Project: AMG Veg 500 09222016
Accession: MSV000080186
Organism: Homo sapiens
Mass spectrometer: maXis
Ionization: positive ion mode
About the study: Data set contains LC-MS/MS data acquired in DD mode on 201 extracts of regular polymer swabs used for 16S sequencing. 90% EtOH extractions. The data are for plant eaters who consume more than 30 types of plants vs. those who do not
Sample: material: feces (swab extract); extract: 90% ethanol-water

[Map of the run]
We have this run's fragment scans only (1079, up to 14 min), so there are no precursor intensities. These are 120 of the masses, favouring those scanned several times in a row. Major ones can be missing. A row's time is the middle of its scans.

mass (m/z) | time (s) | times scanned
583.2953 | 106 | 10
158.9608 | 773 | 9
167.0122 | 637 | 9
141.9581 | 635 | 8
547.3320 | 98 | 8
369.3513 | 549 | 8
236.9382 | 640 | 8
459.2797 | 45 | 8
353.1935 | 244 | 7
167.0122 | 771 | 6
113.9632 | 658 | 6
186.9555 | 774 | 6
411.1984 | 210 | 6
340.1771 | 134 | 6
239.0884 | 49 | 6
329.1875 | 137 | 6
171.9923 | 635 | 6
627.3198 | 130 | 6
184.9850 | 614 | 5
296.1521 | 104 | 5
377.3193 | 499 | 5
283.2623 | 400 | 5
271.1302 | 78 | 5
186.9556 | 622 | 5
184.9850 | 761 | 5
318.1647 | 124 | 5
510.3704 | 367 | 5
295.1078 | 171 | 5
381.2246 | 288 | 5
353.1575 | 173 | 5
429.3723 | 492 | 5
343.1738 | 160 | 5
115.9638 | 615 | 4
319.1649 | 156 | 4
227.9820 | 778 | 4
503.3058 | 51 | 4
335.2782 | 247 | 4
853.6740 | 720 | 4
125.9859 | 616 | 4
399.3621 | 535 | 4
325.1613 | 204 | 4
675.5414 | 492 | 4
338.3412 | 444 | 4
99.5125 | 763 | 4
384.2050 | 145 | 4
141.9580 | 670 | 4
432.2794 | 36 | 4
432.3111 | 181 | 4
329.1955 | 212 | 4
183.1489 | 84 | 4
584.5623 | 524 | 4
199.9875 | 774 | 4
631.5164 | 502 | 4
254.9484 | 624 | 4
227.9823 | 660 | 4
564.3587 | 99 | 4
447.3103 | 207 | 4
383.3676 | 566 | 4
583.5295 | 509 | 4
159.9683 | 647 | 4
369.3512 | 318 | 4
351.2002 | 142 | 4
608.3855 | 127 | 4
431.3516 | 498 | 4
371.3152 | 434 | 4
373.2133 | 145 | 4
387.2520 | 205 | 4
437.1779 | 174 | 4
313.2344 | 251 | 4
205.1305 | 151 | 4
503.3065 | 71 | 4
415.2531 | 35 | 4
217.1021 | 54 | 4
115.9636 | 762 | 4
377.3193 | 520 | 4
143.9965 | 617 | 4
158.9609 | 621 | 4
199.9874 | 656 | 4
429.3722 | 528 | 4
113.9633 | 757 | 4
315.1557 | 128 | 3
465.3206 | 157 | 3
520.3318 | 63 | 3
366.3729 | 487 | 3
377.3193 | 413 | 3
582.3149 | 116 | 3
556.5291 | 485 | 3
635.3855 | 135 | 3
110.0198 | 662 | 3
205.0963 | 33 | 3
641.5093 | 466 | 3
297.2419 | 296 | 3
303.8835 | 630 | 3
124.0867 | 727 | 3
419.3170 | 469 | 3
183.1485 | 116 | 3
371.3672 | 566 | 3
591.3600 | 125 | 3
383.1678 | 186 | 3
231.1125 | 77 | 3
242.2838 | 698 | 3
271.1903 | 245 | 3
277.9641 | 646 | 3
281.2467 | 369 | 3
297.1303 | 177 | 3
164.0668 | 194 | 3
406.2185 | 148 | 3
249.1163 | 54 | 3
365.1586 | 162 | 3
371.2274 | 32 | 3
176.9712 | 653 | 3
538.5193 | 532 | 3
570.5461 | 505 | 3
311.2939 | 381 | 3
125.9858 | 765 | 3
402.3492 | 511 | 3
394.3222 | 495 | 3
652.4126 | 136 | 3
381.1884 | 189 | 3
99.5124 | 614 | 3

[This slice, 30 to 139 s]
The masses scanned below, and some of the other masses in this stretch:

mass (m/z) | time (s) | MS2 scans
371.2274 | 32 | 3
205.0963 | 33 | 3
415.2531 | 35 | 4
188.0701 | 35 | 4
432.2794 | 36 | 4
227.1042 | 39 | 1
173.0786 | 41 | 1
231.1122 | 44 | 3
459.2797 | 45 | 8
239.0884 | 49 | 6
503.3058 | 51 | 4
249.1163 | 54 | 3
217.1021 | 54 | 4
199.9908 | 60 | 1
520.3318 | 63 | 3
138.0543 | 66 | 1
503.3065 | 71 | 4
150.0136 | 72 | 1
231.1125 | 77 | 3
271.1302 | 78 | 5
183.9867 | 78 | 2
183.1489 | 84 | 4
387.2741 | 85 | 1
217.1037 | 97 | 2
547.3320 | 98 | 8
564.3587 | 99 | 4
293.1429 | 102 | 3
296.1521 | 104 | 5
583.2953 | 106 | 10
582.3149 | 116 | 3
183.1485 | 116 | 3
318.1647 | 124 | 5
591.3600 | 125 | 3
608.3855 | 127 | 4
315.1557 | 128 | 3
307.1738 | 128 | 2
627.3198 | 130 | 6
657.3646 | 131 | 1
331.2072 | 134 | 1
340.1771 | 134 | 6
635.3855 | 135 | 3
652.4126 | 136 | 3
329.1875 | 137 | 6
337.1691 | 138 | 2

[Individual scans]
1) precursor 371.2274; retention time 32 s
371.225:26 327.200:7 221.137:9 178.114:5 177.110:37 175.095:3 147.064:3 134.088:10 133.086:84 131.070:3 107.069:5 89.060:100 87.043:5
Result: Likely Octaethylene glycol, OCCOCCOCCOCCOCCOCCOCCOCCO (C16H34O9, [M+H]+). (p = 0.90). Likely class: Organooxygen compounds.
Candidates for C16H34O9 [M+H]+, with the chance of each:
Octaethylene glycol, OCCOCCOCCOCCOCCOCCOCCOCCO 90%
something else 10%
Fragment ions:
87.043: C4H7O2+
89.060: C4H9O2+ from *CCOCCO
133.086: C6H13O3+ from *CCOCCOCCO
221.137: C10H21O5+ from *CCOCCOCCOCCOCCO
327.200: C14H31O8+ loss of C2H4O
371.225: precursor

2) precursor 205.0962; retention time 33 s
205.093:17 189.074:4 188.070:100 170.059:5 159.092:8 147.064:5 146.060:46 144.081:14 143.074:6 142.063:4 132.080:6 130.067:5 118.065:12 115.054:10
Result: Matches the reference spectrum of Tryptophan. Formula C11H12N2O2, ion [M+H]+, structure c1(CC(N)C(=O)O)c[nH]c2ccccc12. The spectrum does not separate it from O=C(O)CNCc1c[nH]c2ccccc12.
Fragment ions:
115.054: C9H7+ loss of C2H6N2O2
118.065: C8H8N+ loss of C3H5NO2
132.080: C9H10N+ loss of C2H3NO2
144.081: C10H10N+ loss of CH3NO2
146.060: C9H8NO+ loss of C2H5NO
159.092: C10H11N2+ loss of CH2O2
170.059: C11H8NO+ loss of H2O + NH3
188.070: C11H10NO2+ loss of NH3

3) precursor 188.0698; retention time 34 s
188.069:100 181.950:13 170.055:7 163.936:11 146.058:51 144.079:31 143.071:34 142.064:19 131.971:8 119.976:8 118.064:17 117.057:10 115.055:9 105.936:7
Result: Elutes with scan 2, and the two masses fit one molecule, C11H12N2O2, as [M+H]+ there and [M+H-NH3]+ here. So this ion is probably C11H10NO2+.

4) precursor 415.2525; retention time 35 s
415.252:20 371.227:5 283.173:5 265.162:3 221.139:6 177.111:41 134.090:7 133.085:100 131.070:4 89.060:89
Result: Ion formula C18H39O10+; adduct and structure open. (p = 0.99).
Fragment ions:
89.060: C4H9O2+
133.085: C6H13O3+
177.111: C8H17O4+
221.139: C10H21O5+
371.227: C16H35O9+ loss of C2H4O
415.252: precursor

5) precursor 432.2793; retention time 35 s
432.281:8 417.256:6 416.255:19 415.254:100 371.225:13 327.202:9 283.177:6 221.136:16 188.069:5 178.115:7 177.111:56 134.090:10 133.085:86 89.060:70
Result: Likely Nonaethylene glycol, OCCOCCOCCOCCOCCOCCOCCOCCOCCO (C18H38O10, [M+NH4]+). (p = 0.84).
Candidates for C18H38O10 [M+NH4]+, with the chance of each:
Nonaethylene glycol, OCCOCCOCCOCCOCCOCCOCCOCCOCCO 84%
something else 16%
Fragment ions:
89.060: C4H9O2+ from *CCOCCO
133.085: C6H13O3+ from *CCOCCOCCO
177.111: C8H17O4+ from *CCOCCOCCOCCO
188.069: C11H10NO2+
371.225: C16H35O9+ from *OCCOCCOCCOCCOCCOCCOCCOCCO
415.254: C18H39O10+ loss of NH3
432.281: precursor

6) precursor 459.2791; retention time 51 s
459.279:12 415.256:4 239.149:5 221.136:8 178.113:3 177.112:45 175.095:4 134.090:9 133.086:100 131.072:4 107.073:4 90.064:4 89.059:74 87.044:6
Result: Ion formula C20H43O11+; adduct and structure open. (p = 0.99). Likely class: Organooxygen compounds. May be an in-source fragment.
Fragment ions:
87.044: C4H7O2+
89.059: C4H9O2+
133.086: C6H13O3+
177.112: C8H17O4+
459.279: precursor

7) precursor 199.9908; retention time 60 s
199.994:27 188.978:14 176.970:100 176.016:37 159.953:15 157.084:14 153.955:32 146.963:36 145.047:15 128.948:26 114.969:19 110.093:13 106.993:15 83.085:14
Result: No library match. Formula: undetermined.

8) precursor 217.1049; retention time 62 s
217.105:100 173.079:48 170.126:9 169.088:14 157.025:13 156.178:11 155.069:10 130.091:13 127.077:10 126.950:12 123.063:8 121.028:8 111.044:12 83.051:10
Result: Ion formula C9H14N4NaO+; adduct and structure open. A better scan would help confirm this.

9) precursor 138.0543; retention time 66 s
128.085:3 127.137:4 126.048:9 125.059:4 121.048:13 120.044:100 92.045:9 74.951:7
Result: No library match. Tentative formulas, best first: C7H8NO2+ 0.92. The first would be C7H7NO2 as [M+H]+. Neutral losses: H2O to 120.044.

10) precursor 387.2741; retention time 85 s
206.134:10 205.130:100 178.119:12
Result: Ion formula C20H36N4NaO2+; adduct and structure open. (p = 0.98).
Fragment ions:
205.130: C10H18N2NaO+

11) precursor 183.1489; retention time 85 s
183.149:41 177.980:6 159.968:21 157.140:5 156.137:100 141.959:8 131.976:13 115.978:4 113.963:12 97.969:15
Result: Ion C10H19N2O+, likely [M+H]+ of C10H18N2O; structure open. (p = 0.92).
Fragment ions:
156.137: C9H18NO+ loss of HCN
183.149: precursor

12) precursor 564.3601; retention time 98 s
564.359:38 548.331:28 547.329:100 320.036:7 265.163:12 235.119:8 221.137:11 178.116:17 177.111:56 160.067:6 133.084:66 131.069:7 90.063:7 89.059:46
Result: Likely dodecaethylene glycol, OCCOCCOCCOCCOCCOCCOCCOCCOCCOCCOCCOCCO (C24H50O13, [M+NH4]+). A better scan would help confirm this. (p = 0.76).
Candidates for C24H50O13 [M+NH4]+, with the chance of each:
dodecaethylene glycol, OCCOCCOCCOCCOCCOCCOCCOCCOCCOCCOCCOCCO 76%
something else 24%
Fragment ions:
89.059: C4H9O2+ from *CCOCCO
177.111: C8H17O4+ from *CCOCCOCCOCCO
221.137: C10H21O5+ from *CCOCCOCCOCCOCCO
265.163: C12H25O6+ from *CCOCCOCCOCCOCCOCCO
547.329: C24H51O13+ loss of NH3
564.359: precursor

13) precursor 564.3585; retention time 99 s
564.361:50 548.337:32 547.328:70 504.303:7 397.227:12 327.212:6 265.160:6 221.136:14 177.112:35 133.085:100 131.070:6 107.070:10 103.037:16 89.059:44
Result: Likely dodecaethylene glycol, OCCOCCOCCOCCOCCOCCOCCOCCOCCOCCOCCOCCO (C24H50O13, [M+NH4]+). A better scan would help confirm this. (p = 0.79).
Candidates for C24H50O13 [M+NH4]+, with the chance of each:
dodecaethylene glycol, OCCOCCOCCOCCOCCOCCOCCOCCOCCOCCOCCOCCO 79%
something else 21%
Fragment ions:
89.059: C4H9O2+ from *CCOCCO
107.070: C4H11O3+ from *OCCOCCO
131.070: C6H11O3+
133.085: C6H13O3+ from *CCOCCOCCO
177.112: C8H17O4+ from *CCOCCOCCOCCO
564.361: precursor

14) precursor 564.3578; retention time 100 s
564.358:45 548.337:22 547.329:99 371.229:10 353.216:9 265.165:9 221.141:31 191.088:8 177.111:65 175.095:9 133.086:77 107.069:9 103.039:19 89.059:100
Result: Ion formula C24H54NO13+; adduct and structure open. (p = 1.00).
Fragment ions:
89.059: C4H9O2+
103.039: C4H7O3+
107.069: C4H11O3+
133.086: C6H13O3+
175.095: C8H15O4+
177.111: C8H17O4+
221.141: C13H19NO2+•
547.329: C24H51O13+ loss of NH3
564.358: precursor

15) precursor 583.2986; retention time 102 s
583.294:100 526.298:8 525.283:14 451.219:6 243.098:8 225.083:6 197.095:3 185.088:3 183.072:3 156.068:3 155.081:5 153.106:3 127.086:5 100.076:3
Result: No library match. Formula: undetermined. By mass alone: 155.081 C7H11N2O2+.

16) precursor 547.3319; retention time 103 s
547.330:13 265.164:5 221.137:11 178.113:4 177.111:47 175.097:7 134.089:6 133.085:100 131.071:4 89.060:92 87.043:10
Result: Comes out with scan 12, and together they fit one molecule, C24H50O13, as [M+NH4]+ there and [M+H]+ here. Likely dodecaethylene glycol, OCCOCCOCCOCCOCCOCCOCCOCCOCCOCCOCCOCCO (C24H50O13, [M+H]+). (p = 0.71).
Candidates for C24H50O13 [M+H]+, with the chance of each:
dodecaethylene glycol, OCCOCCOCCOCCOCCOCCOCCOCCOCCOCCOCCOCCO 71%
something else 29%
Fragment ions:
87.043: C4H7O2+
89.060: C4H9O2+ from *CCOCCO
133.085: C6H13O3+ from *CCOCCOCCO
177.111: C8H17O4+ from *CCOCCOCCOCCO
221.137: C10H21O5+ from *CCOCCOCCOCCOCCO
265.164: C12H25O6+ from *CCOCCOCCOCCOCCOCCO
547.330: precursor

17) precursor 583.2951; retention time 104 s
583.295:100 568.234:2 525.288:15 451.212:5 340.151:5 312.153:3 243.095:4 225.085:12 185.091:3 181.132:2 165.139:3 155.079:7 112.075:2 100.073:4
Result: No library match. Formula: undetermined. By mass alone: 165.139 C10H17N2+.

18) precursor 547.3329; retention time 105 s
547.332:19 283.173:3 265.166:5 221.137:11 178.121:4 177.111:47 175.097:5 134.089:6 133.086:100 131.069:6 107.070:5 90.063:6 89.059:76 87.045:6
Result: Elutes with scan 12, and together they fit one molecule, C24H50O13, as [M+NH4]+ there and [M+H]+ here. Likely dodecaethylene glycol, OCCOCCOCCOCCOCCOCCOCCOCCOCCOCCOCCOCCO (C24H50O13, [M+H]+). (p = 0.70). Likely class: Organooxygen compounds.
Candidates for C24H50O13 [M+H]+, with the chance of each:
dodecaethylene glycol, OCCOCCOCCOCCOCCOCCOCCOCCOCCOCCOCCOCCO 70%
something else 30%
Fragment ions:
87.045: C4H7O2+
89.059: C4H9O2+ from *CCOCCO
107.070: C4H11O3+ from *OCCOCCO
133.086: C6H13O3+ from *CCOCCOCCO
175.097: C8H15O4+
177.111: C8H17O4+ from *CCOCCOCCOCCO
221.137: C10H21O5+ from *CCOCCOCCOCCOCCO
547.332: precursor

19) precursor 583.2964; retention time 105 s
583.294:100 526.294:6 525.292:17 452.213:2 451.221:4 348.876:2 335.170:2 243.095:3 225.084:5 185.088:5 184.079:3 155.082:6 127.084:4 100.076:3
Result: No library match. Formula: undetermined. By mass alone: 100.076 C5H10NO+.

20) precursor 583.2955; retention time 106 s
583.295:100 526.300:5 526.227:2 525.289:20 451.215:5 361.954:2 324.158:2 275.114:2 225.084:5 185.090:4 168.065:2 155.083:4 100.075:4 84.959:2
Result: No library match. Formula: undetermined. By mass alone: 168.065 C8H10NO3+.

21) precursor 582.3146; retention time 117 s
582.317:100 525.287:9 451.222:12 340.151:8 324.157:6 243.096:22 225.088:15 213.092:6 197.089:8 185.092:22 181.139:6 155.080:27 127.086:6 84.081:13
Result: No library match. Formula: undetermined. By mass alone: 84.081 C5H10N+. Often a marker: 84.081 (lysine or pipecolate immonium); isomers are possible.

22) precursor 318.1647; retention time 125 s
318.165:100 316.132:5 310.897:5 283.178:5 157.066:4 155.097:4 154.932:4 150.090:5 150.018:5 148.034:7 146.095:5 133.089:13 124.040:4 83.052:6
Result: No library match. Formula: undetermined. By mass alone: 146.095 C10H12N+.

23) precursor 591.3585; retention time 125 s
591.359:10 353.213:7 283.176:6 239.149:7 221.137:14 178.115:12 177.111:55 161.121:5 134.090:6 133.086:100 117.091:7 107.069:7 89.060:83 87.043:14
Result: Tentative: HO-PEG13-OH (C26H54O14, [M+H]+), OCCOCCOCCOCCOCCOCCOCCOCCOCCOCCOCCOCCOCCO, or a close isomer.
Fragment ions:
87.043: C4H7O2+
89.060: C4H9O2+
117.091: C6H13O2+
133.086: C6H13O3+
177.111: C8H17O4+
221.137: C10H21O5+
591.359: precursor

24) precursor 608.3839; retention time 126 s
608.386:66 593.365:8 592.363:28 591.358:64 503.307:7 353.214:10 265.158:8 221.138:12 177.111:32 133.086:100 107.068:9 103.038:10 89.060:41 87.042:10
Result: Appears at about the same time as scan 23, and together they fit one molecule, C26H54O14, as [M+H]+ there and [M+NH4]+ here. Likely HO-PEG13-OH, OCCOCCOCCOCCOCCOCCOCCOCCOCCOCCOCCOCCOCCO (C26H54O14, [M+NH4]+). (p = 0.83). Likely class: Organooxygen compounds.
Candidates for C26H54O14 [M+NH4]+, with the chance of each:
HO-PEG13-OH, OCCOCCOCCOCCOCCOCCOCCOCCOCCOCCOCCOCCOCCO 83%
something else 17%
Fragment ions:
89.060: C4H9O2+ from *CCOCCO
103.038: C4H7O3+
133.086: C6H13O3+ from *CCOCCOCCO
177.111: C8H17O4+ from *CCOCCOCCOCCO
221.138: C10H21O5+ from *CCOCCOCCOCCOCCO
265.158: C19H21O+
591.358: C26H55O14+ loss of NH3
608.386: precursor

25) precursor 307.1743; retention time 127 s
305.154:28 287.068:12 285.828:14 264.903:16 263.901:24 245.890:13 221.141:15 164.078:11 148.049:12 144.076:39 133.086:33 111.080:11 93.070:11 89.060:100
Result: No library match. Formula: undetermined. By mass alone: 144.076 C5H10N3O2+, 133.086 C6H13O3+, 111.080 C7H11O+, 93.070 C7H9+, 89.060 C4H9O2+. Often a marker: 133.086 (polyethylene glycol unit), 89.060 (polyethylene glycol unit); isomers are possible.

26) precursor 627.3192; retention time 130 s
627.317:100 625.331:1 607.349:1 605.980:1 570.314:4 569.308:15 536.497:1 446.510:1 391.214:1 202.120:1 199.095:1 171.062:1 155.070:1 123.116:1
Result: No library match. Formula: undetermined. By mass alone: 155.070 C8H11O3+, 123.116 C9H15+.

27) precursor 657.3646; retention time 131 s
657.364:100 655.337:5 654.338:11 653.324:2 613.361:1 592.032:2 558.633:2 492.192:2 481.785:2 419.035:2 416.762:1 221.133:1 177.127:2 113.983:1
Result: Ion formula C28H58NaO15+; adduct and structure open. Another ion of the same compound would help confirm this.

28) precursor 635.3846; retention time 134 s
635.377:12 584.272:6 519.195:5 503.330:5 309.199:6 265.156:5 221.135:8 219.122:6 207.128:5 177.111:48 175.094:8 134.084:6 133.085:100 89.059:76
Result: Likely HO-PEG14-OH, OCCOCCOCCOCCOCCOCCOCCOCCOCCOCCOCCOCCOCCOCCO (C28H58O15, [M+H]+). A better scan would help confirm this. (p = 0.77).
Candidates for C28H58O15 [M+H]+, with the chance of each:
HO-PEG14-OH, OCCOCCOCCOCCOCCOCCOCCOCCOCCOCCOCCOCCOCCOCCO 77%
something else 23%
Fragment ions:
89.059: C4H9O2+ from *CCOCCO
133.085: C6H13O3+ from *CCOCCOCCO
219.122: C10H19O5+
635.377: precursor

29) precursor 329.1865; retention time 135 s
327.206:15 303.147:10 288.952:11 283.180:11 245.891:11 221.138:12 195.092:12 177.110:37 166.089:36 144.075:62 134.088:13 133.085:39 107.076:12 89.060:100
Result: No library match. Formula: undetermined. Neutral losses: CH2O2 to 283.180. By mass alone: 133.085 C6H13O3+, 89.060 C4H9O2+. Often a marker: 133.085 (polyethylene glycol unit), 89.060 (polyethylene glycol unit); isomers are possible.

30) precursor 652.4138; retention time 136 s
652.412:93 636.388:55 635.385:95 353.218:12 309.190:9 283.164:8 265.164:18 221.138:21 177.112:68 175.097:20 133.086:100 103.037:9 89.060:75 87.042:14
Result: Appears at about the same time as scan 28, and the two masses fit one molecule, C28H58O15, as [M+H]+ there and [M+NH4]+ here. Likely HO-PEG14-OH, OCCOCCOCCOCCOCCOCCOCCOCCOCCOCCOCCOCCOCCOCCO (C28H58O15, [M+NH4]+). (p = 0.84).
Candidates for C28H58O15 [M+NH4]+, with the chance of each:
HO-PEG14-OH, OCCOCCOCCOCCOCCOCCOCCOCCOCCOCCOCCOCCOCCOCCO 84%
something else 16%
Fragment ions:
89.060: C4H9O2+ from *CCOCCO
133.086: C6H13O3+ from *CCOCCOCCO
175.097: C8H15O4+
177.112: C8H17O4+ from *CCOCCOCCOCCO
221.138: C10H21O5+ from *CCOCCOCCOCCOCCO
265.164: C12H25O6+ from *CCOCCOCCOCCOCCOCCO
309.190: C14H29O7+ from *CCOCCOCCOCCOCCOCCOCCO
353.218: C19H31NO5+•
635.385: C28H59O15+ loss of NH3
652.412: precursor

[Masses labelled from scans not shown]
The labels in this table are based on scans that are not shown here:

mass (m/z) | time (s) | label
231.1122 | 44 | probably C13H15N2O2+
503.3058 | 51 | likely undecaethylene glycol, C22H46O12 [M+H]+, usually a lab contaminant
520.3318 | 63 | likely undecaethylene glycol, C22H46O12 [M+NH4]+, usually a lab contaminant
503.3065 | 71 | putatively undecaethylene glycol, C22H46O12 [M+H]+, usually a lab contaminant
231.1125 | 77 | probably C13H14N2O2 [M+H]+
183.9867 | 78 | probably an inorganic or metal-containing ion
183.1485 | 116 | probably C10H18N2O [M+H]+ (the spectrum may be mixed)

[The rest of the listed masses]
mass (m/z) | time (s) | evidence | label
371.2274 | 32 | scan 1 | likely Octaethylene glycol, C16H34O9 [M+H]+, usually a lab contaminant
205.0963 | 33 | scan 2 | putatively Tryptophan or an isomer, C11H12N2O2 [M+H]+
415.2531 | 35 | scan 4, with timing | probably [M+H]+ of the molecule that gives 432.2794 (likely Nonaethylene glycol), usually a lab contaminant
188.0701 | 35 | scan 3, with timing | probably [M+H-NH3]+ of the molecule that gives 205.0963 (putatively Tryptophan or an isomer)
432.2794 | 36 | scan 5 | likely Nonaethylene glycol, C18H38O10 [M+NH4]+, usually a lab contaminant
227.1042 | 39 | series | probably a PEG-type polymer or detergent, in a series with steps of C2H4O
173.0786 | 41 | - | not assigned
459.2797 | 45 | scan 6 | C20H43O11+, in a PEG-type series, so probably a contaminant
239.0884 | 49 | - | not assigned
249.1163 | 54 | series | probably a PEG-type polymer or detergent, in a series with steps of C2H4O
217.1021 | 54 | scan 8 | probably C9H14N4NaO+
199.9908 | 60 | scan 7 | not assigned
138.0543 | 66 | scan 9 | not assigned
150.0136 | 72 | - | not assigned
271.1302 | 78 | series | probably a PEG-type polymer or detergent, in a series with steps of C2H4O
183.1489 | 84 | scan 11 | probably C10H18N2O [M+H]+
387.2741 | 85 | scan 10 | C20H36N4NaO2+
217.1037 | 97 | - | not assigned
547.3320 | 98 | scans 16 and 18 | likely dodecaethylene glycol, C24H50O13 [M+H]+, usually a lab contaminant
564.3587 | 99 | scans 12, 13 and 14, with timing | probably [M+NH4]+ of the molecule that gives 547.3320 (likely dodecaethylene glycol), usually a lab contaminant
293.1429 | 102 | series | probably a PEG-type polymer or detergent, in a series with steps of C2H4O
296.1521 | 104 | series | probably a PEG-type polymer or detergent, in a series with steps of C2H4O
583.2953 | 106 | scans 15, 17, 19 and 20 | not assigned
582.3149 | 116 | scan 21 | not assigned
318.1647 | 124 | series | probably a PEG-type polymer or detergent, in a series with steps of C2H4O
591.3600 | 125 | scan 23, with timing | probably [M+H]+ of the molecule that gives 608.3855 (likely HO-PEG13-OH), usually a lab contaminant
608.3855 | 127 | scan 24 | likely HO-PEG13-OH, C26H54O14 [M+NH4]+, usually a lab contaminant
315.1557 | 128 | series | probably a PEG-type polymer or detergent, in a series with steps of C2H4O
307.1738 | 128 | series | probably a PEG-type polymer or detergent, in a series with steps of C2H4O
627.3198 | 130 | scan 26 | not assigned
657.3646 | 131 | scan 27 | probably C28H58NaO15+
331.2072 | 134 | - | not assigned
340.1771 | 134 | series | probably a PEG-type polymer or detergent, in a series with steps of C2H4O
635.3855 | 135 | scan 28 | likely HO-PEG14-OH, C28H58O15 [M+H]+, usually a lab contaminant
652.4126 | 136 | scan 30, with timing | probably [M+NH4]+ of the molecule that gives 635.3855 (likely HO-PEG14-OH), usually a lab contaminant
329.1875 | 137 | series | probably a PEG-type polymer or detergent, in a series with steps of C2H4O
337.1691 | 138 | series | probably a PEG-type polymer or detergent, in a series with steps of C2H4O

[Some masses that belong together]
- At 33 s, 2 masses probably come from one molecule, putatively Tryptophan or an isomer (C11H12N2O2): 205.0963 [M+H]+ and 188.0701 [M+H-NH3]+.
- At 36 s, 2 masses probably come from one molecule, likely Nonaethylene glycol (C18H38O10), usually a lab contaminant: 432.2794 [M+NH4]+ and 415.2531 [M+H]+.
- At 98 s, 2 masses probably come from one molecule, likely dodecaethylene glycol (C24H50O13), usually a lab contaminant: 547.3320 [M+H]+ and 564.3587 [M+NH4]+.
- At 127 s, 2 masses probably come from one molecule, likely HO-PEG13-OH (C26H54O14), usually a lab contaminant: 608.3855 [M+NH4]+ and 591.3600 [M+H]+.
- At 135 s, 2 masses probably come from one molecule, likely HO-PEG14-OH (C28H58O15), usually a lab contaminant: 635.3855 [M+H]+ and 652.4126 [M+NH4]+.